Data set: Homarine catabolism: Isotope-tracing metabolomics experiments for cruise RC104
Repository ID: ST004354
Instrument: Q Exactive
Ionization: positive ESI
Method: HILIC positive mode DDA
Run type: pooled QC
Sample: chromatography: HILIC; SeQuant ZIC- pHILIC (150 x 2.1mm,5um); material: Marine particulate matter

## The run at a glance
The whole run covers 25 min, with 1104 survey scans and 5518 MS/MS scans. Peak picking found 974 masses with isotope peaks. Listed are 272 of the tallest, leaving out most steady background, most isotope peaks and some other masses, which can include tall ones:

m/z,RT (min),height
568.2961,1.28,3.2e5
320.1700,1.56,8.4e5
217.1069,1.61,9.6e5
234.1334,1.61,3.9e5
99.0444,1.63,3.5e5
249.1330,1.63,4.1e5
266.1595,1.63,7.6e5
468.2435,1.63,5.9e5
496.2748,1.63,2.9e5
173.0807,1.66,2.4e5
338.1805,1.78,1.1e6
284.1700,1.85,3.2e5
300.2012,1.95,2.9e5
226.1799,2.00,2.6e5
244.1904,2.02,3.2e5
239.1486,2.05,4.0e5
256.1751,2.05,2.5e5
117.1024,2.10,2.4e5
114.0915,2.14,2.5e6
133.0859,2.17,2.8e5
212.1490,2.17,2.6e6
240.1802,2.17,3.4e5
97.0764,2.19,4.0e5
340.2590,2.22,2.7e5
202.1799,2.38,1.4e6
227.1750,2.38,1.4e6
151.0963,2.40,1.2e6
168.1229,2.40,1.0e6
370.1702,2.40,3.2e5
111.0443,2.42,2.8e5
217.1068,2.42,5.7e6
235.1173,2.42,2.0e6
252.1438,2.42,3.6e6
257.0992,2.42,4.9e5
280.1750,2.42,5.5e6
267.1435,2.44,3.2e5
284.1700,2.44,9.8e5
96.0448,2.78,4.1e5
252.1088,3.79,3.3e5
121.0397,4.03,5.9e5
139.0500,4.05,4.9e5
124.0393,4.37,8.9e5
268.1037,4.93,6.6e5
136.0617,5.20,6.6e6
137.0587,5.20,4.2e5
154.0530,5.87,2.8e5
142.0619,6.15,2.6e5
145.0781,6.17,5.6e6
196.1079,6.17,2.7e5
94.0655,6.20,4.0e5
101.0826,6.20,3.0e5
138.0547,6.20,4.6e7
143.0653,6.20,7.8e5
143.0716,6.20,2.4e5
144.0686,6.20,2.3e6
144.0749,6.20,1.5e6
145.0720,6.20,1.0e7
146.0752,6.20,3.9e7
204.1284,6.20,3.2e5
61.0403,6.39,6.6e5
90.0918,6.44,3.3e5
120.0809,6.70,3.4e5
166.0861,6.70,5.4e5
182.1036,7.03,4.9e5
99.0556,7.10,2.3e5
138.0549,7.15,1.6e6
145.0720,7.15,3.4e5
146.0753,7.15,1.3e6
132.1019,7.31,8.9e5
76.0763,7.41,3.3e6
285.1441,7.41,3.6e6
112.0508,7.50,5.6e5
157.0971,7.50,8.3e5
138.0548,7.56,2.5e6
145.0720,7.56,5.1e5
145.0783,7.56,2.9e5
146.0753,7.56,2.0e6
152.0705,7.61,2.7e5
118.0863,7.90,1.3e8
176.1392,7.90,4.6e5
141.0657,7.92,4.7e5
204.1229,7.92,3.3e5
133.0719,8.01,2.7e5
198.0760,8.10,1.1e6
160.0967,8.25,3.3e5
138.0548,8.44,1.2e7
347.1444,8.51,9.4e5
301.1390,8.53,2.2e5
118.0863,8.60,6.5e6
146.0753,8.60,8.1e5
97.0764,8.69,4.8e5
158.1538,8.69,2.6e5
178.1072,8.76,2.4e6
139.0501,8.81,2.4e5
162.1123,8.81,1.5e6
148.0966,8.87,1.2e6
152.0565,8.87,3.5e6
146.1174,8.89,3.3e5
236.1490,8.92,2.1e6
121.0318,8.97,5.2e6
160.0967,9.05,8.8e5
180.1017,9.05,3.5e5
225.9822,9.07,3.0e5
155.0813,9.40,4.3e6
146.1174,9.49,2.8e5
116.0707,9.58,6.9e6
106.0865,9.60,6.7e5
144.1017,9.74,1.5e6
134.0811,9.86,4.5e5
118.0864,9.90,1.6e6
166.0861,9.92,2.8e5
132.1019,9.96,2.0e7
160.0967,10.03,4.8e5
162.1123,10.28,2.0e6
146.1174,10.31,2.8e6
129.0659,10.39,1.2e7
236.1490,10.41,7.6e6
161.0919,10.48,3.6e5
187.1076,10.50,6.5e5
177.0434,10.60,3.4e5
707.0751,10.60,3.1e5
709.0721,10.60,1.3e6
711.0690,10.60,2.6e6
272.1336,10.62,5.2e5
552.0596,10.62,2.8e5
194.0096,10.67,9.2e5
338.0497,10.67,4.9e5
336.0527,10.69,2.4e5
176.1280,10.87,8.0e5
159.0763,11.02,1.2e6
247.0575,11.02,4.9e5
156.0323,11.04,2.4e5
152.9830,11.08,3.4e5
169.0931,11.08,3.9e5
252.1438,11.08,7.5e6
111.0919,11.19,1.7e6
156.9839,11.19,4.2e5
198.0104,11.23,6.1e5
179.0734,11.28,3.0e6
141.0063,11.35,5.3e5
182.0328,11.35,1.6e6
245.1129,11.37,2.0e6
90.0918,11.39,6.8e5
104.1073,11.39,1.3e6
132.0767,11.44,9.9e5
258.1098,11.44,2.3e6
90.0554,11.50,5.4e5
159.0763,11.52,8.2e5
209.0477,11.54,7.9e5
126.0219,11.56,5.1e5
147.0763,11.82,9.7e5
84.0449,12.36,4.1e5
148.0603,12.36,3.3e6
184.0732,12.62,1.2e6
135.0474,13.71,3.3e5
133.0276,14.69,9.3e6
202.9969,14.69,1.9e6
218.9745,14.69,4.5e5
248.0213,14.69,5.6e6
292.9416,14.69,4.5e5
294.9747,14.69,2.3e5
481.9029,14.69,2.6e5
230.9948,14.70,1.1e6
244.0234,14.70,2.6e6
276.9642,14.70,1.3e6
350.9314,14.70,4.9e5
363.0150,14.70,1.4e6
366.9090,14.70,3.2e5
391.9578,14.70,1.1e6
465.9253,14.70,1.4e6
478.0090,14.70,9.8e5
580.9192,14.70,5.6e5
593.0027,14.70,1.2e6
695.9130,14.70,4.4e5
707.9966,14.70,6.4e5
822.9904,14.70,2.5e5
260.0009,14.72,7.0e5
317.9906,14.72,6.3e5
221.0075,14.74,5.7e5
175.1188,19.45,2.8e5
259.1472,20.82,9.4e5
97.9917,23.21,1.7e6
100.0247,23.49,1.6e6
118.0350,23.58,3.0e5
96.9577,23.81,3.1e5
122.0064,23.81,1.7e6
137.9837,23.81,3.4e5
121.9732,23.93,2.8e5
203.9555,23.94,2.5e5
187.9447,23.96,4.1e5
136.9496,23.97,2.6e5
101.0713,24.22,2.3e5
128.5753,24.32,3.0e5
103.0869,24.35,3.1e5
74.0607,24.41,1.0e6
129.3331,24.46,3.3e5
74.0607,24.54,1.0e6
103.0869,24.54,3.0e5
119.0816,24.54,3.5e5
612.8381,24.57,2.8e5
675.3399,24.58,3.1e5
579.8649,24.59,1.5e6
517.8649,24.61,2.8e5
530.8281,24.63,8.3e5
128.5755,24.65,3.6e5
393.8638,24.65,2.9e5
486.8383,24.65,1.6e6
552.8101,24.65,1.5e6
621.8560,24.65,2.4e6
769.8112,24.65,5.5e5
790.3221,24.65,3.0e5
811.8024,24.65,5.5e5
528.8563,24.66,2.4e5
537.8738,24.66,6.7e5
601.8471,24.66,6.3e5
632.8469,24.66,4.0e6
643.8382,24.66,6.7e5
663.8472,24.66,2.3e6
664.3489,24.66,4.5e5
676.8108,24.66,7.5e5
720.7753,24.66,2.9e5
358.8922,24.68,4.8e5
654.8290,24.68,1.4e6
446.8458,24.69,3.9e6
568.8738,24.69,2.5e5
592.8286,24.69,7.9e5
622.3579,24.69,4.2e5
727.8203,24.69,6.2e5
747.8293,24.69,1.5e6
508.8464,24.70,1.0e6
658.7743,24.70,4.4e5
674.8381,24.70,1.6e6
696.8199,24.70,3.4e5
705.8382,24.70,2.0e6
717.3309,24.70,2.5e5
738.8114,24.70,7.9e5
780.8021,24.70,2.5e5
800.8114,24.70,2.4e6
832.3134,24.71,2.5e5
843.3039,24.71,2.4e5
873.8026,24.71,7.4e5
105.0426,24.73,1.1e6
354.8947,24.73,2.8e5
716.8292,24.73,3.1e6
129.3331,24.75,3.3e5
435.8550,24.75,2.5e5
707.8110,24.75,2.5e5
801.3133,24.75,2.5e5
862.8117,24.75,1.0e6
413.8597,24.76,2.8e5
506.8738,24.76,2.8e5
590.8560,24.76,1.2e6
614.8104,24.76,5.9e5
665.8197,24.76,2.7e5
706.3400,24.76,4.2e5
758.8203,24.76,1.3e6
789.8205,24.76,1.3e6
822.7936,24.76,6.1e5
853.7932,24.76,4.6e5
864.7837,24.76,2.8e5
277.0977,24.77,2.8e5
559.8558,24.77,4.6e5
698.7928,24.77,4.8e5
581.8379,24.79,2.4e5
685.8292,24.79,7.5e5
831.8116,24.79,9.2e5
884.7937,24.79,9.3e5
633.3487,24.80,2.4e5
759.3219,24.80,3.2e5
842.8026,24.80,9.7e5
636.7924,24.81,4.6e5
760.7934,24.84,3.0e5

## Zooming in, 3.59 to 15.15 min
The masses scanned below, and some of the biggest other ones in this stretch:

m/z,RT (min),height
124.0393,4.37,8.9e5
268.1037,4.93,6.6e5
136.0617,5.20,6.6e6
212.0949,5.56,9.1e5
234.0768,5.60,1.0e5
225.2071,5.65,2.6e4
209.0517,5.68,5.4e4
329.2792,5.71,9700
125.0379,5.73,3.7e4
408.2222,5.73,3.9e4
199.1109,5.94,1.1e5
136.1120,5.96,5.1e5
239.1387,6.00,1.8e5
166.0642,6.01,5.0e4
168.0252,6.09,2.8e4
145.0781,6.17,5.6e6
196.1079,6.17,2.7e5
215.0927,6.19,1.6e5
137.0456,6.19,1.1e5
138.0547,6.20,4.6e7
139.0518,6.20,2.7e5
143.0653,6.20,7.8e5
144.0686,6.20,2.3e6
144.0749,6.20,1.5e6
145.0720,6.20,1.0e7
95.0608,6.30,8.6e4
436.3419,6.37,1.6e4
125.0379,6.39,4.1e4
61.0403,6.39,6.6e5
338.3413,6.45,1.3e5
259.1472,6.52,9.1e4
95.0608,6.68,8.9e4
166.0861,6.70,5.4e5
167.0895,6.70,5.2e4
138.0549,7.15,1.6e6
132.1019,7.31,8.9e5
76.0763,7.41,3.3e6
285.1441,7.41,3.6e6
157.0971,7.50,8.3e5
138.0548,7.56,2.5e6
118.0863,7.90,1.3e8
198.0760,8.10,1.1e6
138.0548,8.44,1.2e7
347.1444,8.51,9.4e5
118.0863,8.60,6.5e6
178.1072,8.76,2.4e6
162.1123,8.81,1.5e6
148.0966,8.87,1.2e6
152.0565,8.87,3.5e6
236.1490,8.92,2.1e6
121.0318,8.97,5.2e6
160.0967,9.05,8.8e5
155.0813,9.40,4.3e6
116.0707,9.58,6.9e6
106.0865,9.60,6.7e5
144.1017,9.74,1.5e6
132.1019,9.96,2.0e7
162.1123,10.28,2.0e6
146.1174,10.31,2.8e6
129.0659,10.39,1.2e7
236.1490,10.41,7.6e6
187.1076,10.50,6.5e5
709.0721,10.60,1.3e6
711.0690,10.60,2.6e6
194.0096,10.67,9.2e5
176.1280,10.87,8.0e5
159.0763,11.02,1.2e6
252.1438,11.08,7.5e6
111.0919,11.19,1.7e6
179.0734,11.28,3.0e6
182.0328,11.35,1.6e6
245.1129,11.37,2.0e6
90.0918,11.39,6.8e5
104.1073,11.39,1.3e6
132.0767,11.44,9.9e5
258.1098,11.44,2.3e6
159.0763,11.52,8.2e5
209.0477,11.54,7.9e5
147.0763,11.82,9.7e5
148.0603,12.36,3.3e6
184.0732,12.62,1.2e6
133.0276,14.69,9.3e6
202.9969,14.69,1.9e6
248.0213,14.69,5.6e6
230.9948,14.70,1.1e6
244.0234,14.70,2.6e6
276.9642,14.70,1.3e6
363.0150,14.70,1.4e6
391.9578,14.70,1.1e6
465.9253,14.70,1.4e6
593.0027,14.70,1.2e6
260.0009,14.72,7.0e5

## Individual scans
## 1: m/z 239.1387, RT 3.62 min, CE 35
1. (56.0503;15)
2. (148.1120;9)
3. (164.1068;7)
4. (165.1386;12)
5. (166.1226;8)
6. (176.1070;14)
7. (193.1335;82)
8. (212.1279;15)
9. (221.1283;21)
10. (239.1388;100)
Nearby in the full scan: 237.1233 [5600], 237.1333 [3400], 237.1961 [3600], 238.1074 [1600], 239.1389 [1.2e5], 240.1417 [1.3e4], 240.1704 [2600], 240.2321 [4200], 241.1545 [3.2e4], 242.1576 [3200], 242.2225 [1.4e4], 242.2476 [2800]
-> The ion is C12H19N2O3+. Confidence 0.98. Class: Carboxylic acids and derivatives.
Fragment ions:
  239.1388 C12H19N2O3+ precursor
  221.1283 C12H17N2O2+ loss of H2O
  212.1279 C11H18NO3+ loss of HCN
  193.1335 C11H17N2O+ loss of CH2O2
  176.1070 C11H14NO+ loss of CH5NO2
  166.1226 C10H16NO+ loss of C2H3NO2
  165.1386 C10H17N2+ loss of C2H2O3
  164.1068 C10H14NO+ loss of C2H5NO2
  148.1120 C10H14N+ loss of C2H5NO3
  56.0503 C3H6N+

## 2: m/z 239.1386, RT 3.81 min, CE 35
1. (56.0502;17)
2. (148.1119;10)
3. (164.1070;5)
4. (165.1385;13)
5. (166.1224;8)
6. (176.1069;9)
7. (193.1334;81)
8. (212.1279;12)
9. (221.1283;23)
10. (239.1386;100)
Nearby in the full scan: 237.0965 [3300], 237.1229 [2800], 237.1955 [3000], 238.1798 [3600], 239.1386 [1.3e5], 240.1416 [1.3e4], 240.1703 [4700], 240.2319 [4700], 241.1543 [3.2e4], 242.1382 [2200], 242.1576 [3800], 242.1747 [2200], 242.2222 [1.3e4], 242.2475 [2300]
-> The ion is C12H19N2O3+. Confidence 0.98. Class: Carboxylic acids and derivatives.
Chance of each structure for C12H18N2O3 [M+H]+:
  0.04 O=C(O)C1C2CNCC(C2)C2CCCC(=O)N21
  0.04 2-amino-6-(2-formyl-5-methylpyrrol-1-yl)hexanoic acid, Cc1ccc(C=O)n1CCCCC(N)C(=O)O (in silico)
  0.03 O=C(O)C1CC2(CN1)CC1(CCCC1)NC2=O
  0.89 other
Fragment ions:
  239.1386 C12H19N2O3+ precursor
  221.1283 C12H17N2O2+ loss of H2O
  212.1279 C11H18NO3+ loss of HCN
  193.1334 C11H17N2O+ loss of CH2O2
  176.1069 C11H14NO+ loss of CH5NO2
  166.1224 C10H16NO+ loss of C2H3NO2
  165.1385 C10H17N2+ loss of C2H2O3
  164.1070 C10H14NO+ loss of C2H5NO2
  148.1119 C10H14N+ loss of C2H5NO3
  56.0502 C3H6N+

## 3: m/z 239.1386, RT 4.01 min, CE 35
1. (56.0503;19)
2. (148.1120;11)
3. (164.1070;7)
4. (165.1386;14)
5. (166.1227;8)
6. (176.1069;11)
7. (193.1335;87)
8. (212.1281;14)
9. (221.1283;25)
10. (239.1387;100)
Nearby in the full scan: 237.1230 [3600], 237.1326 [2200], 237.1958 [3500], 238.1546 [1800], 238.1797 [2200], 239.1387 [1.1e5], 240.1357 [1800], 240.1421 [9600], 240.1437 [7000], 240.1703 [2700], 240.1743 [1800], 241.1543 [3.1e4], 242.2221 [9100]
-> The ion is C12H19N2O3+. Confidence 0.98. Class: Carboxylic acids and derivatives.
Fragment ions:
  239.1387 C12H19N2O3+ precursor
  221.1283 C12H17N2O2+ loss of H2O
  212.1281 C11H18NO3+ loss of HCN
  193.1335 C11H17N2O+ loss of CH2O2
  176.1069 C11H14NO+ loss of CH5NO2
  166.1227 C10H16NO+ loss of C2H3NO2
  165.1386 C10H17N2+ loss of C2H2O3
  164.1070 C10H14NO+ loss of C2H5NO2
  148.1120 C10H14N+ loss of C2H5NO3
  56.0503 C3H6N+

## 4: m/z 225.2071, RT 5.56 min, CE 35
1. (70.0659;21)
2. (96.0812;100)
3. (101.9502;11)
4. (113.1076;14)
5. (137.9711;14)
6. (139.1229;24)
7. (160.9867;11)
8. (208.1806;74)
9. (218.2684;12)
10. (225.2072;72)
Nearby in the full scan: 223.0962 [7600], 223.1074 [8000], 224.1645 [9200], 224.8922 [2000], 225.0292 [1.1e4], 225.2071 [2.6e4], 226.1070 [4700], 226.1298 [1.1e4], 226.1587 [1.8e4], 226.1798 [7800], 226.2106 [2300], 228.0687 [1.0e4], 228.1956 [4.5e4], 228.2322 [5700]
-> C12H25N4+; most likely C12H24N4 as [M+H]+. No structure assigned. Confidence 0.89.
Chance of each structure for C12H24N4 [M+H]+:
  0.13 CC1CC2NC(C)NC3NC(C)CC(N1)C23
  0.10 5,12-dimethyl-1,4,8,11-tetrazacyclotetradeca-4,11-diene, CC1=NCCNCCC(C)=NCCNCC1
  0.04 CC1CC2NC(C)CC3NC(C)CC(N1)N32
  0.73 other
Fragment ions:
  225.2072 C12H25N4+ precursor
  208.1806 C12H22N3+ loss of NH3
  139.1229 C8H15N2+ loss of C4H10N2
  113.1076 C6H13N2+
  96.0812 C6H10N+
  70.0659 C4H8N+

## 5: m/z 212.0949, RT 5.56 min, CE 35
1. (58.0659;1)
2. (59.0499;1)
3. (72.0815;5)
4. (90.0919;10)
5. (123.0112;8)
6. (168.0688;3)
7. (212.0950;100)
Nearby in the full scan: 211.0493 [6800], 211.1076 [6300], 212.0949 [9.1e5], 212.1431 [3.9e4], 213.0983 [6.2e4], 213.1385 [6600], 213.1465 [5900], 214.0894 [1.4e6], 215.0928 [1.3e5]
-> The ion is C7H18NO4S+. Confidence 1.00. Class: Organic sulfonic acids and derivatives.
Fragment ions:
  212.0950 C7H18NO4S+ precursor
  168.0688 C5H14NO3S+ loss of C2H4O
  123.0112 C3H7O3S+ loss of C4H11NO
  90.0919 C4H12NO+
  72.0815 C4H10N+
  59.0499 C3H7O+
  58.0659 C3H8N+

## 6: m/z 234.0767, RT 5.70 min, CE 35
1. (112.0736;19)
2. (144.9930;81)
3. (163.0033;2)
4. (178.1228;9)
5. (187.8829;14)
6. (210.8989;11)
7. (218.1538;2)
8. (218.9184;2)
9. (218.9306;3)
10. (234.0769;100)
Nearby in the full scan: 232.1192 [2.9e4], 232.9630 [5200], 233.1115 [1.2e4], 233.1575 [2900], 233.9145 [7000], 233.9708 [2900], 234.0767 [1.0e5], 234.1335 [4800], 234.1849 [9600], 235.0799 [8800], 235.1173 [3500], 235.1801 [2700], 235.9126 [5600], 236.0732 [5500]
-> [M+Na]+ of C7H17NO4S; best candidate, uncertain: C[N+](C)(CCO)CCCS(=O)(=O)[O-]. Confidence 0.54. Class: Organic sulfonic acids and derivatives.
Chance of each structure for C7H17NO4S [M+Na]+:
  0.54 C[N+](C)(CCO)CCCS(=O)(=O)[O-]
  0.46 other
Fragment ions:
  234.0769 C7H17NNaO4S+ precursor
  144.9930 C3H6NaO3S+ loss of C4H11NO
  112.0736 C4H11NNaO+

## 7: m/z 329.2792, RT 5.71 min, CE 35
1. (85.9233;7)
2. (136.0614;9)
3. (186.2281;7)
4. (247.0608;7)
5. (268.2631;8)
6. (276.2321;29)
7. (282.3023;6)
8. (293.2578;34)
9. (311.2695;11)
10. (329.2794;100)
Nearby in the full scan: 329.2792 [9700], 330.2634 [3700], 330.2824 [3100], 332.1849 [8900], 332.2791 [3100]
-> The ion is C18H37N2O3+. A better scan would help confirm this.

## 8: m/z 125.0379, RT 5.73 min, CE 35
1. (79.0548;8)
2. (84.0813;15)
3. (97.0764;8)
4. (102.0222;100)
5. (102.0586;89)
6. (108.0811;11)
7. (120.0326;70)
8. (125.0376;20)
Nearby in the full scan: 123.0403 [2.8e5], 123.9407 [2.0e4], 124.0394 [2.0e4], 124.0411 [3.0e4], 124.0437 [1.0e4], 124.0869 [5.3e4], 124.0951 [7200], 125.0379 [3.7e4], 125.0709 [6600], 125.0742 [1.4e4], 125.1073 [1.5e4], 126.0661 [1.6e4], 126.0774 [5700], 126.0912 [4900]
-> No confident match or formula. The spectrum may be mixed.

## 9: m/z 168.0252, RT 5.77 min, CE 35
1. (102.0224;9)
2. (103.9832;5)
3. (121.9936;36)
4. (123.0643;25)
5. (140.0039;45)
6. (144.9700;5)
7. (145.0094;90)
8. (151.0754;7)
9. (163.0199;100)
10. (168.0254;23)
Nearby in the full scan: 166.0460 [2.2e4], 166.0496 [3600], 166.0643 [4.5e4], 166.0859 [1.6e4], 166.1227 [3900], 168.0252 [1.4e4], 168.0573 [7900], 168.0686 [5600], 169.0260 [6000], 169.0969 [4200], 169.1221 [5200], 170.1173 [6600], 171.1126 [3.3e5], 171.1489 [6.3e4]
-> Reads as magnesium adduct ion (MgC4H6N3O3+). Confidence 0.63.

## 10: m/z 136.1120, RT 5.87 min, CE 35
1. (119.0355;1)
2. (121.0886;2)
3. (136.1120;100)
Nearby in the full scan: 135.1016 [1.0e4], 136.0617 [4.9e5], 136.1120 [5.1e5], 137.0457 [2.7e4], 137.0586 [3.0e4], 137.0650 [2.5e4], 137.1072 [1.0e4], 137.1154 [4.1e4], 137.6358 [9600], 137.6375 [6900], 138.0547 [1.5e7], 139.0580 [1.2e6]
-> The ion is C9H14N+. A better scan would help confirm this. Confidence 0.98.
Fragment ions:
  136.1120 C9H14N+ precursor
  121.0886 C8H11N+•

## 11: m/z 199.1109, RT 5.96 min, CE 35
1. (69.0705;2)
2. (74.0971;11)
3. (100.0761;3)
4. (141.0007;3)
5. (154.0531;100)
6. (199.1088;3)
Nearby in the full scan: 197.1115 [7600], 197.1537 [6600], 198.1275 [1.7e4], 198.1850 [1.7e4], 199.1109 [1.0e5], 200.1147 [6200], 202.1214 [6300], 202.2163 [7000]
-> Neutral losses: C2H7N to 154.0531. By mass alone: 74.0971 C4H12N+.

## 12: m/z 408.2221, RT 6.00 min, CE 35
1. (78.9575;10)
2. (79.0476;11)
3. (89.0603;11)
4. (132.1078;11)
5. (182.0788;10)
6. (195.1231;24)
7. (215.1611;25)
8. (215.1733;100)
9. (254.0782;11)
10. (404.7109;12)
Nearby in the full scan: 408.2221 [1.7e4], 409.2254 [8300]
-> By mass alone: 89.0603 C4H9O2+.

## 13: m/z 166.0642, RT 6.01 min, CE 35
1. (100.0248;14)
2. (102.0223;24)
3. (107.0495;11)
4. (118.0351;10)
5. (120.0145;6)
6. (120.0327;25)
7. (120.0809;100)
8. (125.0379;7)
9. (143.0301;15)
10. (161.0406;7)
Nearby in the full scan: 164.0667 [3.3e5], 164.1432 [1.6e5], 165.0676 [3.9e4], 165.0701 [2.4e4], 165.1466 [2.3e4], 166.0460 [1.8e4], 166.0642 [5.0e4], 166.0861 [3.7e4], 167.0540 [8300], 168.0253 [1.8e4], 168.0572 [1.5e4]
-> By mass alone: 107.0495 C7H7O+. The spectrum may be mixed.

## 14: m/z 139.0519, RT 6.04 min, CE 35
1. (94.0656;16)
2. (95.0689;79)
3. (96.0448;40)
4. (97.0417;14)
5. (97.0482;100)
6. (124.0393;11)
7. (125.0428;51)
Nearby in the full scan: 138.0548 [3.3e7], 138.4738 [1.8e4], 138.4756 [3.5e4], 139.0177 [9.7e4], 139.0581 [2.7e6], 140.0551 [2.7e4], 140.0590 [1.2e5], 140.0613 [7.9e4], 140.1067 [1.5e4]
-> By mass alone: 124.0393 C6H6NO2+, 96.0448 C5H6NO+. The spectrum may be mixed.

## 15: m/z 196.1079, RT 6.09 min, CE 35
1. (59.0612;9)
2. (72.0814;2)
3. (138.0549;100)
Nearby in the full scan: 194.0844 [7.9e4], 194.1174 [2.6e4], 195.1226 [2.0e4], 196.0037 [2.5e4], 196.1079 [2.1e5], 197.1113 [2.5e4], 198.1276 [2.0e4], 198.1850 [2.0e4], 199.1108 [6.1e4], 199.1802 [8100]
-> Ion formula probably C9H14N3O2+. Confidence 0.64.
Fragment ions:
  138.0549 C7H8NO2+ loss of C2H6N2
  59.0612 C2H7N2+

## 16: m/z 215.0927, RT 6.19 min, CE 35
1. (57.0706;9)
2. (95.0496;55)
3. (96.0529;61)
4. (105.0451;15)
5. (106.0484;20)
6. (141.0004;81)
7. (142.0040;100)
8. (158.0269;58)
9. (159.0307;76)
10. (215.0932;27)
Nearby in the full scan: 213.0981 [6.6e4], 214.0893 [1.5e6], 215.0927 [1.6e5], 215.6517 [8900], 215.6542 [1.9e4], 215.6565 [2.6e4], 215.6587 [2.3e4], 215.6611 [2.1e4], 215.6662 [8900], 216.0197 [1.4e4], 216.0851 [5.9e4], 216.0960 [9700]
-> Neutral losses: C4H8 to 159.0307. By mass alone: 105.0451 C6H5N2+, 95.0496 C6H7O+.

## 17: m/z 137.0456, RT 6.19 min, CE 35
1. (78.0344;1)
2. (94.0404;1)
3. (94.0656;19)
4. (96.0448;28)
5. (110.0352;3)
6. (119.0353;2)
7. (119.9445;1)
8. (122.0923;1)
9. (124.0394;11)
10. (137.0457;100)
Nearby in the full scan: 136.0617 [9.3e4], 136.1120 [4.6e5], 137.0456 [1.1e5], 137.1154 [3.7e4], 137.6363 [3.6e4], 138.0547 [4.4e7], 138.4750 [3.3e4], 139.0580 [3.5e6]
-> C5H5N4O+; most likely C5H4N4O as [M+H]+. No structure assigned.

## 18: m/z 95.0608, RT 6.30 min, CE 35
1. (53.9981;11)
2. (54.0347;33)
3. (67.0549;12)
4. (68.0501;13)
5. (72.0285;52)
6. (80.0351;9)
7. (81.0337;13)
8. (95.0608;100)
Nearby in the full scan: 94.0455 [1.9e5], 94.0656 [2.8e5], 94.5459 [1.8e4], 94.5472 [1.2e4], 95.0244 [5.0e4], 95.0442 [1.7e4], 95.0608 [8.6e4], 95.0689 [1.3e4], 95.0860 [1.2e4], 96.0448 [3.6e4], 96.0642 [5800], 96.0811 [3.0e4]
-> By mass alone: 68.0501 C4H6N+. The spectrum may be mixed.

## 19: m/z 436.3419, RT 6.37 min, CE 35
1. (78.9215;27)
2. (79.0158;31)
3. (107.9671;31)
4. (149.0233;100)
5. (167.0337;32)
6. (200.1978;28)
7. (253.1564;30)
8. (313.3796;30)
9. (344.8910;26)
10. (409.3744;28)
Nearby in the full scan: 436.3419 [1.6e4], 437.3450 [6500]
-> Ion formula probably C26H46NO4+. Much of the strong signal is not assigned to this ion.

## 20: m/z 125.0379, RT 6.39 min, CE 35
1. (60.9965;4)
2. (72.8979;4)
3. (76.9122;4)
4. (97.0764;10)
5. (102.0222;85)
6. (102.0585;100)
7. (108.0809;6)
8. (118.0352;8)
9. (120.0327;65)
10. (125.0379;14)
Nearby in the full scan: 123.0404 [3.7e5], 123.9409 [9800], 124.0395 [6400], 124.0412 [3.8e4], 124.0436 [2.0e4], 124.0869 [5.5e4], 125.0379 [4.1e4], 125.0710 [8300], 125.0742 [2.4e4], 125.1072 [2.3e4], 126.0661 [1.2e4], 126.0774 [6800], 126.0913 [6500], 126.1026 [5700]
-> No annotation. The spectrum may be mixed.

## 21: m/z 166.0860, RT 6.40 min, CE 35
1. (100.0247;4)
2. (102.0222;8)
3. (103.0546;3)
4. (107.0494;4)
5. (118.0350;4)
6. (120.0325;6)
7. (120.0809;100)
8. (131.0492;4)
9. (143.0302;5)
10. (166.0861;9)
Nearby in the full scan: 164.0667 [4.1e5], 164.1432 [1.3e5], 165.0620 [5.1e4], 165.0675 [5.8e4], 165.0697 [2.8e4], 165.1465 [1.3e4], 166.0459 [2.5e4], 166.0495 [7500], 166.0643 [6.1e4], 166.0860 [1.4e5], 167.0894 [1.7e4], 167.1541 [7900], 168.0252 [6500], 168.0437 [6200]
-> C9H12NO2+; most likely C9H11NO2 as [M+H]+. No structure assigned. A better scan would help confirm this. Confidence 0.93.
Fragment ions:
  166.0861 C9H12NO2+ precursor
  120.0809 C8H10N+ loss of CH2O2

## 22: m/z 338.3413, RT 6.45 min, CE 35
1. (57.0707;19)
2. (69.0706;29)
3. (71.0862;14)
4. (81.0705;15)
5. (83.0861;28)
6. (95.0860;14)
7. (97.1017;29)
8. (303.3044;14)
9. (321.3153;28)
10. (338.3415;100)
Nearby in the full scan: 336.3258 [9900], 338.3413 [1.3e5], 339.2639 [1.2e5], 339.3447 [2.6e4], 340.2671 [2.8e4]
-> Probably FA 22:1 amide, C22H43NO, as [M+H]+. Confidence 0.85.
Fragment ions:
  338.3415 C22H44NO+ precursor
  321.3153 C22H41O+ loss of NH3
  303.3044 C22H39+ loss of H2O + NH3
  97.1017 C7H13+
  95.0860 C7H11+
  83.0861 C6H11+
  81.0705 C6H9+
  71.0862 C5H11+
  69.0706 C5H9+
  57.0707 C4H9+

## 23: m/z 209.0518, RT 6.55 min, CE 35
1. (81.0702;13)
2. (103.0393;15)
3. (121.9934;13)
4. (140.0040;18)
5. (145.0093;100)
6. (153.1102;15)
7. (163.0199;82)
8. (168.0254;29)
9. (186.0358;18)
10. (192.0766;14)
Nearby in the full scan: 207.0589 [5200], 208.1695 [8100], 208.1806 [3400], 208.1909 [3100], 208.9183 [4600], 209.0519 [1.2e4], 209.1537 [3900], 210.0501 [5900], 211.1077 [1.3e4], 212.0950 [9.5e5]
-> By mass alone: 103.0393 C4H7O3+.

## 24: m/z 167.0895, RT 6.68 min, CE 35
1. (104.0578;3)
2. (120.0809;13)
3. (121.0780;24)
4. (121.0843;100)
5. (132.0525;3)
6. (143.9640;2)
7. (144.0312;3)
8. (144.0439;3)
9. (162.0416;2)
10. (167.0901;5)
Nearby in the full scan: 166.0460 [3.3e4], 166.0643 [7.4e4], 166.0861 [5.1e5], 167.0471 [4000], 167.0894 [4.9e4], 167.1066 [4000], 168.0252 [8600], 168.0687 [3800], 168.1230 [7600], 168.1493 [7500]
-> The ion is C9H12NO2+. The selected precursor is its M+1 isotope peak.

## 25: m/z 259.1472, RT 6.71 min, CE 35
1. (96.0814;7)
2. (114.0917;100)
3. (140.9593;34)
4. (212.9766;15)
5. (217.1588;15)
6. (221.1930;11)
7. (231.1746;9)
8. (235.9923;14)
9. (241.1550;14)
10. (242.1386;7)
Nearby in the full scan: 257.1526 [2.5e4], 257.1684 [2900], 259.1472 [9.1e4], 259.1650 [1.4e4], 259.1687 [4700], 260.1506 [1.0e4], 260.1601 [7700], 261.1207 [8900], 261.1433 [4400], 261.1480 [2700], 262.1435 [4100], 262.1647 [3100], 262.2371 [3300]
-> By mass alone: 114.0917 C6H12NO+, 96.0814 C6H10N+.

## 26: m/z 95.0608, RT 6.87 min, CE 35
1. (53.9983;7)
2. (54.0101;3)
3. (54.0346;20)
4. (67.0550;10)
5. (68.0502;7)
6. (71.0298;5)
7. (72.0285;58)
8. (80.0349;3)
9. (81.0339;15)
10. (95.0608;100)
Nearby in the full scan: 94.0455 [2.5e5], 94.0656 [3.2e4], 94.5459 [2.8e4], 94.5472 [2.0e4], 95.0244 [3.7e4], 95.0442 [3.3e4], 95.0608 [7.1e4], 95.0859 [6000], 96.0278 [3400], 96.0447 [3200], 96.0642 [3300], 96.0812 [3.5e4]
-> No confident match or formula. The spectrum may be mixed.

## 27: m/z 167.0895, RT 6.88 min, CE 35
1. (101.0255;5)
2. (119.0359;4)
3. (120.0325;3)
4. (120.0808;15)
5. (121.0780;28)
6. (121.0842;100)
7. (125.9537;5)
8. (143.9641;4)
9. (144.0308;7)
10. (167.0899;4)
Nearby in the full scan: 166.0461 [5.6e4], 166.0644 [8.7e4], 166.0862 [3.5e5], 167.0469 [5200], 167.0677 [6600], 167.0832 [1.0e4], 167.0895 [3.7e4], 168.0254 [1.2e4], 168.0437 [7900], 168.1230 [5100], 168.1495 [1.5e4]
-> The ion is C9H12NO2+. The selected precursor is its M+1 isotope peak.

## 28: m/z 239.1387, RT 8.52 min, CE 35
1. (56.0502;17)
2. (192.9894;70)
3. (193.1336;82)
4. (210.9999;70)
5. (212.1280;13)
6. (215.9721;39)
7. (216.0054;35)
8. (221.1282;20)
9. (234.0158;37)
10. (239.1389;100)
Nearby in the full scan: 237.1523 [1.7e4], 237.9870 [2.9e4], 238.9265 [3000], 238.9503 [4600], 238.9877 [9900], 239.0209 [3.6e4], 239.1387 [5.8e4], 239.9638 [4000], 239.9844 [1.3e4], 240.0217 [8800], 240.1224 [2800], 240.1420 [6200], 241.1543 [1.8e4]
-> Ion formula probably C12H19N2O3+.

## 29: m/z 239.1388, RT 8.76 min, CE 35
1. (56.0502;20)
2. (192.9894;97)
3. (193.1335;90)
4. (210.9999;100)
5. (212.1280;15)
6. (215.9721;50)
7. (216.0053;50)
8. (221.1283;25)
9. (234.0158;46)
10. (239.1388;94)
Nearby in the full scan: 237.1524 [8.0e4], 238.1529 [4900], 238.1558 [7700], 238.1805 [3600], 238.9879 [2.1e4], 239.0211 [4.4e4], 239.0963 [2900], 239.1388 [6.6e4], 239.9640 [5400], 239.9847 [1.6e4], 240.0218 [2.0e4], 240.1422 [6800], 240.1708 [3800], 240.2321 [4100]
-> Ion formula probably C12H19N2O3+. Much of the strong signal is not assigned to this ion. The spectrum may be mixed.

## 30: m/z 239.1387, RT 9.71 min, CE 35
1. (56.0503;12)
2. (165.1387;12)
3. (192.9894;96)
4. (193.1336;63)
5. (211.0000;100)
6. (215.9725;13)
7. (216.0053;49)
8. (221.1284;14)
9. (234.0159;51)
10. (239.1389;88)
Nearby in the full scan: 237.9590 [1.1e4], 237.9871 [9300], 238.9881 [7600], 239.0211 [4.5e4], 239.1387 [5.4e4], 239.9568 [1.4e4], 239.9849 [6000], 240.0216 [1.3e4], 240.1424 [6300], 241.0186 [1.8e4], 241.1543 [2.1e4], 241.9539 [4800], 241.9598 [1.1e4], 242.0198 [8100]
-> Ion formula probably C12H19N2O3+. Much of the strong signal is not assigned to this ion.

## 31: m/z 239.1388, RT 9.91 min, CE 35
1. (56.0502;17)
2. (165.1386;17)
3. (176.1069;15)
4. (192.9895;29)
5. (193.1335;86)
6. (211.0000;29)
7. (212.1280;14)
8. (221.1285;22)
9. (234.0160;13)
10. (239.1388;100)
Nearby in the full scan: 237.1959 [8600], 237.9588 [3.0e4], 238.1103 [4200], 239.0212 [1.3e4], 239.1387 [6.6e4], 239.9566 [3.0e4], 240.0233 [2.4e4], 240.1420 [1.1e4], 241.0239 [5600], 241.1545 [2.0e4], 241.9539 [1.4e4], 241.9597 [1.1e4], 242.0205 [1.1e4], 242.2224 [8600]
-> Ion formula probably C12H19N2O3+. Confidence 0.71.
Fragment ions:
  239.1388 C12H19N2O3+ precursor
  221.1285 C12H17N2O2+ loss of H2O
  212.1280 C11H18NO3+ loss of HCN
  193.1335 C11H17N2O+ loss of CH2O2
  176.1069 C11H14NO+ loss of CH5NO2
  165.1386 C10H17N2+ loss of C2H2O3
  56.0502 C3H6N+

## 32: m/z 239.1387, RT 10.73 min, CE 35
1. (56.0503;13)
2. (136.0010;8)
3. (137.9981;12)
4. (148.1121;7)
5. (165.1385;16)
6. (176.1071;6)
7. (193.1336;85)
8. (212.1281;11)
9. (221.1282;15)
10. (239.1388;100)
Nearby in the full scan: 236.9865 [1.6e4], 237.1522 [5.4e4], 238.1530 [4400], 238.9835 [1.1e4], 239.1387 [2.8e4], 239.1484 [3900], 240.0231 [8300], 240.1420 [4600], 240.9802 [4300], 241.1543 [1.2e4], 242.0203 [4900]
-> The ion is C12H19N2O3+. Confidence 0.98. Class: Carboxylic acids and derivatives.
Chance of each structure for C12H18N2O3 [M+H]+:
  0.04 O=C(O)C1C2CNCC(C2)C2CCCC(=O)N21
  0.04 2-amino-6-(2-formyl-5-methylpyrrol-1-yl)hexanoic acid, Cc1ccc(C=O)n1CCCCC(N)C(=O)O (in silico)
  0.03 O=C(O)C1CC2(CN1)CC1(CCCC1)NC2=O
  0.89 other
Fragment ions:
  239.1388 C12H19N2O3+ precursor
  221.1282 C12H17N2O2+ loss of H2O
  212.1281 C11H18NO3+ loss of HCN
  193.1336 C11H17N2O+ loss of CH2O2
  176.1071 C11H14NO+ loss of CH5NO2
  165.1385 C10H17N2+ loss of C2H2O3
  148.1121 C10H14N+ loss of C2H5NO3
  56.0503 C3H6N+

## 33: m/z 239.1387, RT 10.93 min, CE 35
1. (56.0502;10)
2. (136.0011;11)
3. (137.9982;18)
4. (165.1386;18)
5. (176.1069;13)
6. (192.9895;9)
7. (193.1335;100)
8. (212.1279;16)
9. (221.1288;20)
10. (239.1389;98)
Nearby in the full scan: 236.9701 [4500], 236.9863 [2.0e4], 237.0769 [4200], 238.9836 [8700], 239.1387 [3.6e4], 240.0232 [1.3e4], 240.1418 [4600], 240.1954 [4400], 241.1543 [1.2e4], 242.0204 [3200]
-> The ion is C12H19N2O3+. Confidence 0.97.
Fragment ions:
  239.1389 C12H19N2O3+ precursor
  221.1288 C12H17N2O2+ loss of H2O
  212.1279 C11H18NO3+ loss of HCN
  193.1335 C11H17N2O+ loss of CH2O2
  176.1069 C11H14NO+ loss of CH5NO2
  165.1386 C10H17N2+ loss of C2H2O3
  56.0502 C3H6N+

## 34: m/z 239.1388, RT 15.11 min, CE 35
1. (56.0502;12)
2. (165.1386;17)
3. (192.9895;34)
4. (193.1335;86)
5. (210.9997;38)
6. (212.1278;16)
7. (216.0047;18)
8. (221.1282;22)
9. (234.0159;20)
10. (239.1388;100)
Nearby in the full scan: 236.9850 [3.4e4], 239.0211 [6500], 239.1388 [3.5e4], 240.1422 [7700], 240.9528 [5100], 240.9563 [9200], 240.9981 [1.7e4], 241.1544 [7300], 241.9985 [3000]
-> Ion formula probably C12H19N2O3+. Confidence 0.71.
Fragment ions:
  239.1388 C12H19N2O3+ precursor
  221.1282 C12H17N2O2+ loss of H2O
  212.1278 C11H18NO3+ loss of HCN
  193.1335 C11H17N2O+ loss of CH2O2
  165.1386 C10H17N2+ loss of C2H2O3
  56.0502 C3H6N+

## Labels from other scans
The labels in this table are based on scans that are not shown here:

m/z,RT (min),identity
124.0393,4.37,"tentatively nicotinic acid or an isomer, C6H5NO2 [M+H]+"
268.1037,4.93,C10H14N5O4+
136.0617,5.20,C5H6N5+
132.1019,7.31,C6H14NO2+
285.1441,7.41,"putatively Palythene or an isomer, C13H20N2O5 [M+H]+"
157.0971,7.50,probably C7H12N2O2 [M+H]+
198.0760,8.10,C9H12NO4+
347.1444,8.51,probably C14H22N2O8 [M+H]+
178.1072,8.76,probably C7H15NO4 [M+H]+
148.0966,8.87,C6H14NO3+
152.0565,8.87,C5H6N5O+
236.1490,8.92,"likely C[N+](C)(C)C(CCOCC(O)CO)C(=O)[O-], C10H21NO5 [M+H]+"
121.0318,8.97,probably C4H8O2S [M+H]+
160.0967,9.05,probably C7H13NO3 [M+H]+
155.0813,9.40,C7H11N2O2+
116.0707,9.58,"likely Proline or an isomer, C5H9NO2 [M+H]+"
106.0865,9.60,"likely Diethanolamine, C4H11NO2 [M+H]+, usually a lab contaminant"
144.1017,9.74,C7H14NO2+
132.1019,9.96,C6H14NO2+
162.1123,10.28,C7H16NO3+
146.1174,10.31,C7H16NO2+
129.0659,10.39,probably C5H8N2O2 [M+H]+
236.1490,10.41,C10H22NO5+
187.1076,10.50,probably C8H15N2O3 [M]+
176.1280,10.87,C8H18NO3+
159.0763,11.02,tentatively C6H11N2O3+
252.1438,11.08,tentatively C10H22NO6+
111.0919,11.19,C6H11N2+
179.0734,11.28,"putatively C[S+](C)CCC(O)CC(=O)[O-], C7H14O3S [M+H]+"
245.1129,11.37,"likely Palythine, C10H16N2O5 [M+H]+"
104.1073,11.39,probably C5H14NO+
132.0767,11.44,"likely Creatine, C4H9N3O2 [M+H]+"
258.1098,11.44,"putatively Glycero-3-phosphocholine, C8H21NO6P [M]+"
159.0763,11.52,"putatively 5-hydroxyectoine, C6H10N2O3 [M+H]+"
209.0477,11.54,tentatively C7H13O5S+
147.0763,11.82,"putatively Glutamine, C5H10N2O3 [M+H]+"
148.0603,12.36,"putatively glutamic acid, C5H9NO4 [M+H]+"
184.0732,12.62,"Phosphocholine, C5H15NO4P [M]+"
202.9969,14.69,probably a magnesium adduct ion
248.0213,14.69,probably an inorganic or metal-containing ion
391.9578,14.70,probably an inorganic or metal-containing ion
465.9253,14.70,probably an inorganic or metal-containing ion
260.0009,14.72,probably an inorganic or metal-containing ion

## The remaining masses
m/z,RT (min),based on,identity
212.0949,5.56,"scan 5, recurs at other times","C7H18NO4S+ (perhaps background, or a peak's tail)"
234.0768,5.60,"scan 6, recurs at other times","tentatively C[N+](C)(CCO)CCCS(=O)(=O)[O-], C7H17NO4S [M+Na]+, usually a lab contaminant (perhaps background, or a peak's tail)"
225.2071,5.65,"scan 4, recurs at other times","probably C12H24N4 [M+H]+ (perhaps background, or a peak's tail)"
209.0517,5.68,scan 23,unassigned
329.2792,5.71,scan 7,probably C18H37N2O3+
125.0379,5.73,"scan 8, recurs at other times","unassigned (perhaps background, or a peak's tail)"
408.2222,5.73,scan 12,unassigned
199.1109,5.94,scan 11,unassigned
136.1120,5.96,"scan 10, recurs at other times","probably C9H14N+ (perhaps background, or a peak's tail)"
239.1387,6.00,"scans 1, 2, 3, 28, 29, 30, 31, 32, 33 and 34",C12H19N2O3+
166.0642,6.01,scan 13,unassigned
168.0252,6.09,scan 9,probably a magnesium adduct ion
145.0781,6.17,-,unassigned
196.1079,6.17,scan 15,tentatively C9H14N3O2+
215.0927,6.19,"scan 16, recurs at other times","unassigned (perhaps background, or a peak's tail)"
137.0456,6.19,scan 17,probably C5H4N4O [M+H]+
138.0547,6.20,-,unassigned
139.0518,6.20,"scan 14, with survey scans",probably an isotope peak of 138.0547
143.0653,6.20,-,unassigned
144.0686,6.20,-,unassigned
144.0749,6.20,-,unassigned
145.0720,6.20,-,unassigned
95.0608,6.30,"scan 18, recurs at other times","unassigned (perhaps background, or a peak's tail)"
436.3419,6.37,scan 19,tentatively C26H46NO4+ (the spectrum may be mixed)
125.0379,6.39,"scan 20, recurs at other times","unassigned (perhaps background, or a peak's tail)"
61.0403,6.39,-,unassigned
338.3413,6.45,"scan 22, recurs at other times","likely FA 22:1 amide, C22H43NO [M+H]+, usually a lab contaminant (perhaps background, or a peak's tail)"
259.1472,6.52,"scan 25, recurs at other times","unassigned (perhaps background, or a peak's tail)"
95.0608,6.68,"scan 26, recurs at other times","unassigned (perhaps background, or a peak's tail)"
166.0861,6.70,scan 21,probably C9H11NO2 [M+H]+
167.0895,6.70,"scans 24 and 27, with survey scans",probably an isotope peak of 166.0861
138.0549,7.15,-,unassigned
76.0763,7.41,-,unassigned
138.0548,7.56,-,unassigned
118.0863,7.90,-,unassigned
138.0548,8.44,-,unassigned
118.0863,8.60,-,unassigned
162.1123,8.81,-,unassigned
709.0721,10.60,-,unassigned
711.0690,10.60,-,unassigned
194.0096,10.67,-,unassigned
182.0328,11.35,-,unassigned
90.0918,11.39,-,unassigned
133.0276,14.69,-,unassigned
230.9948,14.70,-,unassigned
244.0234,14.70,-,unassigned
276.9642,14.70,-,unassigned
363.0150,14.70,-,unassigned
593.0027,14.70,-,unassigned